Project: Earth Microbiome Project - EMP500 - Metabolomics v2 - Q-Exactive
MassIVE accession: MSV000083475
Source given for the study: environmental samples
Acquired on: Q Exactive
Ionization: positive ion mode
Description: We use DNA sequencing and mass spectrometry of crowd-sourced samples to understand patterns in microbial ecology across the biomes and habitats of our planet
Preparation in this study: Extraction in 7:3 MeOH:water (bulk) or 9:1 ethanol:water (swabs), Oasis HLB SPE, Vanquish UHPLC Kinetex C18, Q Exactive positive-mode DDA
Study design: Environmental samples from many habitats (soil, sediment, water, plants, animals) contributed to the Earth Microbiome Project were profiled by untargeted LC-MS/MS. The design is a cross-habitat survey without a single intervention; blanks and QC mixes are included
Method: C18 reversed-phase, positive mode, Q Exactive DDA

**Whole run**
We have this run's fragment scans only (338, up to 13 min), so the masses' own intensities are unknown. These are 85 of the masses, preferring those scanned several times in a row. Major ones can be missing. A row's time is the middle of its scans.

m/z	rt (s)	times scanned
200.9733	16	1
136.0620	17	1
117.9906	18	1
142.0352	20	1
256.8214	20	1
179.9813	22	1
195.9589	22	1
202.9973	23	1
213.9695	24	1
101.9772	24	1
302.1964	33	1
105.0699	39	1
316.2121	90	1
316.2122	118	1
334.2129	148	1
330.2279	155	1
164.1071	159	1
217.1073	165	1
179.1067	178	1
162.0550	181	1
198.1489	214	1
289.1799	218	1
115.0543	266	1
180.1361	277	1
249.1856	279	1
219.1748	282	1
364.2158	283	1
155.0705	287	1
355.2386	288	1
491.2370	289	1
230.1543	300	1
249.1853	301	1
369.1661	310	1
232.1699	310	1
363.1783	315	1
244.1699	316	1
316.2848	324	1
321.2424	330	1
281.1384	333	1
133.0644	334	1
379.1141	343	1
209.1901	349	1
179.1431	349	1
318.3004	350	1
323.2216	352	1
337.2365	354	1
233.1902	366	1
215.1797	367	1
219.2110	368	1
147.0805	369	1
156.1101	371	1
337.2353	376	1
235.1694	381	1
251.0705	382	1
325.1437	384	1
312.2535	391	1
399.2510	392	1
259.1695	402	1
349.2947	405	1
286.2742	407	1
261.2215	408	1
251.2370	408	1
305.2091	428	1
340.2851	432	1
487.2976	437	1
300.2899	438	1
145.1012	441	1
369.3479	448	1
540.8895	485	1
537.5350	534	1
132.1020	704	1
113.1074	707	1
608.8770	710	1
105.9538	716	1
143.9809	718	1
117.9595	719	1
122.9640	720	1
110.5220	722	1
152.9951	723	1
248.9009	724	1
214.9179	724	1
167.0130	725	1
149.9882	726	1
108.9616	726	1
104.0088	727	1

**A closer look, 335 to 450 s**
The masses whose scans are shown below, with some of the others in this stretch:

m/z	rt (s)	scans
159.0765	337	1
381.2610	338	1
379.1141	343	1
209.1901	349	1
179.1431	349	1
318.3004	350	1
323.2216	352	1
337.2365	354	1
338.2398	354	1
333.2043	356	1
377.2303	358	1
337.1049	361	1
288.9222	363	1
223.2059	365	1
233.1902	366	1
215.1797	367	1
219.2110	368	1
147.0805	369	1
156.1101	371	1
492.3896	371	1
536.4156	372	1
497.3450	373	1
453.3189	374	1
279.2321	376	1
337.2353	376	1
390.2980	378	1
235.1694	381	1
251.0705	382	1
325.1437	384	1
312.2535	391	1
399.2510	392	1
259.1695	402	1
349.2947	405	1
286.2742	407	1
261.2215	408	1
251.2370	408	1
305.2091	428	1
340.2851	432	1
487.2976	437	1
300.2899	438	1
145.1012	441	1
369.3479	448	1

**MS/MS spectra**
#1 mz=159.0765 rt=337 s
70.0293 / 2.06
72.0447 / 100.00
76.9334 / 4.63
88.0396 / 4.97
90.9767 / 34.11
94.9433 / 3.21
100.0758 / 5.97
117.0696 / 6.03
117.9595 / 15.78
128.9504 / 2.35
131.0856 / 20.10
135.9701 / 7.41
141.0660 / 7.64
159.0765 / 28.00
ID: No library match. Formula: undetermined. Low-mass fragments fit 141.0660 C6H9N2O2+, 100.0758 C5H10NO+, 72.0447 C3H6NO+.

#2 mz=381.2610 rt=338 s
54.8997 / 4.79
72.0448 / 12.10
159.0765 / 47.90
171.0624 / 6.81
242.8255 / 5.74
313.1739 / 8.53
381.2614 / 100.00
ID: Best ion formula, uncertain: C20H38NaO5+. This scan alone may not settle the call.

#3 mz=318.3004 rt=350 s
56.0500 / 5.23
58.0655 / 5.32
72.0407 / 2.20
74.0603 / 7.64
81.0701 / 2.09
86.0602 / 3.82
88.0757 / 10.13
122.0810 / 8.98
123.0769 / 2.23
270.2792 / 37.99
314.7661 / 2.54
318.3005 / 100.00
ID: [M+H]+ of C18H39NO3; a weak lead is N,N-bis(2-hydroxyethyl)tetradecan-1-amine oxide, CCCCCCCCCCCCCC[N+]([O-])(CCO)CCO or something close to it. Class: Organonitrogen compounds.
Assigned peaks:
- 56.0500 = C3H6N+
- 58.0655 = C3H8N+
- 74.0603 = C3H8NO+
- 81.0701 = C6H9+
- 86.0602 = C4H8NO+
- 88.0757 = C4H10NO+
- 122.0810 = C4H12NO3+
- 270.2792 = C17H36NO+ loss of CH4O2
- 318.3005 = precursor

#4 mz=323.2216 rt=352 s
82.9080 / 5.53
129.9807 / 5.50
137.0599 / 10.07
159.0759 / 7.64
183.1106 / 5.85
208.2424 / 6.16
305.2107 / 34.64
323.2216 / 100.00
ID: Best ion formula, uncertain: C19H31O4+.
Assigned peaks:
- 137.0599 = C8H9O2+
- 305.2107 = C19H29O3+ loss of H2O
- 323.2216 = precursor
Candidates for C19H30O4 [M+H]+, with the chance of each:
- COc1cc(CC(O)C(=O)CC(C)CCCC(C)C)ccc1O: 0.14
- 3-hydroxy-1-(4-hydroxy-3-methoxyphenyl)dodecan-2-one, CCCCCCCCCC(O)C(=O)Cc1ccc(O)c(OC)c1: 0.05
- not listed: 0.81

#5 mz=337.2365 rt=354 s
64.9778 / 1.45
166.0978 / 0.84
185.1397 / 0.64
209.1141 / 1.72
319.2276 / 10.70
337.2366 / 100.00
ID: Best ion formula, uncertain: C20H33O4+. This scan alone may not settle the call.
Assigned peaks:
- 319.2276 = C20H31O3+ loss of H2O
- 337.2366 = precursor

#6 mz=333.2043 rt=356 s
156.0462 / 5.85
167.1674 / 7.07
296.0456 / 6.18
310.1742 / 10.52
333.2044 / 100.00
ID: The ion is C18H30NaO4+. This ion alone may not settle the call.

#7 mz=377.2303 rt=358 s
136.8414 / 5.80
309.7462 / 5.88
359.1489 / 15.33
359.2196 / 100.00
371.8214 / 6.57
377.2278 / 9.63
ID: Likely formula C20H34O5 ([M+Na]+, ion C20H34NaO5+).
Assigned peaks:
- 359.2196 = C20H32NaO4+ loss of H2O
- 377.2278 = precursor
Candidates for C20H34O5 [M+Na]+, with the chance of each:
- alprostadil, CCCCCC(O)C=CC1C(O)CC(=O)C1CCCCCCC(=O)O: 0.27
- not listed: 0.73

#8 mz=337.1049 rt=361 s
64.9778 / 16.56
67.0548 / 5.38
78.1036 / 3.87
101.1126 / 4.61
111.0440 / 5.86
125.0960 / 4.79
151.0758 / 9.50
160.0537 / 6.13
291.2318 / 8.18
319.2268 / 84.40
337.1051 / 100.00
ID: Best ion formula, uncertain: C18H18NaO5+. This scan alone may not settle the call.

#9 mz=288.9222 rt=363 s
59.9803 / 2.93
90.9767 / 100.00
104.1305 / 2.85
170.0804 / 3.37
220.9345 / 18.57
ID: Likely inorganic or metal-containing ion.

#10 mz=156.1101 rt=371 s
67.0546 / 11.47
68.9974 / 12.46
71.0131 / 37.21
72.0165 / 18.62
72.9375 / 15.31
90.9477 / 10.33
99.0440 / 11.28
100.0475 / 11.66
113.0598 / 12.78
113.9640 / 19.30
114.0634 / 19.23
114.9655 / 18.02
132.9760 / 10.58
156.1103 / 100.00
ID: The ion is C9H15O2+. What was isolated is the M+1 isotope of that ion.

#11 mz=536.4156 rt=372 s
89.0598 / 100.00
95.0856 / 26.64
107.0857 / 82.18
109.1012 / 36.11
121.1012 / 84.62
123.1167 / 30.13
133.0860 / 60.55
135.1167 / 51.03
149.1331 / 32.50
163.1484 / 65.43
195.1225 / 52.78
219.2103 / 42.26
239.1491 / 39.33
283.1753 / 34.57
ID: Likely formula C28H54O8 ([M+NH4]+, ion C28H58NO8+).
Assigned peaks:
- 95.0856 = C7H11+
- 107.0857 = C8H11+
- 109.1012 = C8H13+
- 121.1012 = C9H13+
- 123.1167 = C9H15+
- 135.1167 = C10H15+
- 149.1331 = C11H17+
- 163.1484 = C12H19+
- 195.1225 = C8H19O5+
- 219.2103 = C16H27+
- 239.1491 = C10H23O6+
- 283.1753 = C12H27O7+

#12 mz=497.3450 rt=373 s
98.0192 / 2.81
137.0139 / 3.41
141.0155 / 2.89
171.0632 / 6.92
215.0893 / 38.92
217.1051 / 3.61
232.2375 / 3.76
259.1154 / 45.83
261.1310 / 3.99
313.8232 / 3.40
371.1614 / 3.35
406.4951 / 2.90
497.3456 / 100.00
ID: Best ion formula, uncertain: C26H50NaO7+.
Assigned peaks:
- 141.0155 = C4H6NaO4+
- 171.0632 = C6H12NaO4+
- 215.0893 = C8H16NaO5+
- 217.1051 = C8H18NaO5+
- 259.1154 = C10H20NaO6+
- 261.1310 = C10H22NaO6+
- 497.3456 = precursor

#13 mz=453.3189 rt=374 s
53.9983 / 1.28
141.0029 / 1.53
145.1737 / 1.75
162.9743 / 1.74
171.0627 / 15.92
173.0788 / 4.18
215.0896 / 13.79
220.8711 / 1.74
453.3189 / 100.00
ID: Best ion formula, uncertain: C24H46NaO6+.
Assigned peaks:
- 171.0627 = C6H12NaO4+
- 173.0788 = C6H14NaO4+
- 215.0896 = C8H16NaO5+
- 453.3189 = precursor

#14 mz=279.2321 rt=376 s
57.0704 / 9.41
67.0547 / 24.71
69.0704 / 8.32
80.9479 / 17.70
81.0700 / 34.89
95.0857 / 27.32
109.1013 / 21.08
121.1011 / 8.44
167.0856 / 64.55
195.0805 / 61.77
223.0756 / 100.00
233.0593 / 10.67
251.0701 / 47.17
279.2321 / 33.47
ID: The ion is C18H31O2+. This scan alone may not settle the call. Some main peaks are unassigned, so the spectrum may be mixed.

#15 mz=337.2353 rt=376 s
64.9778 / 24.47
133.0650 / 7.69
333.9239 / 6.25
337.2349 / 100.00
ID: Best ion formula, uncertain: C18H34NaO4+. This ion alone may not settle the call.

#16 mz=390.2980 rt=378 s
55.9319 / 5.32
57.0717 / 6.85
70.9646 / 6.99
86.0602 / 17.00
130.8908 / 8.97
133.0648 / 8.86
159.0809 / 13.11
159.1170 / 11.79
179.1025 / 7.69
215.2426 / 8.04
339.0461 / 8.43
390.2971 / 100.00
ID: Best ion formula, uncertain: C22H41NNaO3+. This ion alone may not settle the call.

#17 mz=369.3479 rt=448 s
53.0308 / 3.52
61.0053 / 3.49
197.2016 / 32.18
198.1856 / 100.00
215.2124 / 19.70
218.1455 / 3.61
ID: Likely formula C22H44N2O2 ([M+H]+, ion C22H45N2O2+).
Assigned peaks:
- 197.2016 = C12H25N2+
- 198.1856 = C12H24NO+
- 215.2124 = C12H27N2O+
Candidates for C22H44N2O2 [M+H]+, with the chance of each:
- N-[2-(decanoylamino)ethyl]decanamide, CCCCCCCCCC(=O)NCCNC(=O)CCCCCCCCC: 0.35
- not listed: 0.65

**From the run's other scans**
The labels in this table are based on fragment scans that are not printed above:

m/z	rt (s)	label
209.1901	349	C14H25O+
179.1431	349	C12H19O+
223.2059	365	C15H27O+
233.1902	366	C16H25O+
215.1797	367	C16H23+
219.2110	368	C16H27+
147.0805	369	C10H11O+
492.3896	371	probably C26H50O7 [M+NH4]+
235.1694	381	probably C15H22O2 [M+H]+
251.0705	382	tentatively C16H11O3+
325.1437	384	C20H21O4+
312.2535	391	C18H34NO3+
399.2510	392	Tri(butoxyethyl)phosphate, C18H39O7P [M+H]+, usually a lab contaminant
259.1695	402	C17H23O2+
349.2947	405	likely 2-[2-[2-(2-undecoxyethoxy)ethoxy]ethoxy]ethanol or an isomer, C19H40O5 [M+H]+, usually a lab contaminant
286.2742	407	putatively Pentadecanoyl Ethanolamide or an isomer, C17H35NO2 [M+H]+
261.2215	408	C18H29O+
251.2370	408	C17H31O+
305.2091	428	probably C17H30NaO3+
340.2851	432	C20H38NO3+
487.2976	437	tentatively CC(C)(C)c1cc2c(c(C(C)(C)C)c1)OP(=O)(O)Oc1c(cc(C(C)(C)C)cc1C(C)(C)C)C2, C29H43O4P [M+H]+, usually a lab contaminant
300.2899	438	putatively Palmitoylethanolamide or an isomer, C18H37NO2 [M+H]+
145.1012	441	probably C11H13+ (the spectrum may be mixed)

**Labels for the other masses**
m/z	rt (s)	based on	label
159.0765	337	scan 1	unassigned
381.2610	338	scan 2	tentatively C20H38NaO5+
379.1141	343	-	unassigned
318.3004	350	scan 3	tentatively N,N-bis(2-hydroxyethyl)tetradecan-1-amine oxide or an isomer, C18H39NO3 [M+H]+, usually a lab contaminant
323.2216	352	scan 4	tentatively C19H31O4+
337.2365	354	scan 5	tentatively C20H33O4+
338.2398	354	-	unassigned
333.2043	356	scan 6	probably C18H30NaO4+
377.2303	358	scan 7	probably C20H34O5 [M+Na]+
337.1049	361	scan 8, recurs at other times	tentatively C18H18NaO5+ (perhaps background, or a peak's tail)
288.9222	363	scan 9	probably an inorganic or metal-containing ion
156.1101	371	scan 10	perhaps an isotope peak of C9H15O2+
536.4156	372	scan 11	probably C28H54O8 [M+NH4]+
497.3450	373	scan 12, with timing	probably [M+Na]+ of the molecule that gives 492.3896 (C26H50O7)
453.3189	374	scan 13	tentatively C24H46NaO6+
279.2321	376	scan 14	probably C18H31O2+ (the spectrum may be mixed)
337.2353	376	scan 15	tentatively C18H34NaO4+
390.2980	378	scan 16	tentatively C22H41NNaO3+
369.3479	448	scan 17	probably C22H44N2O2 [M+H]+

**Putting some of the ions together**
- At 371 s, 2 masses probably come from one molecule, C26H50O7: 492.3896 [M+NH4]+ and 497.3450 [M+Na]+.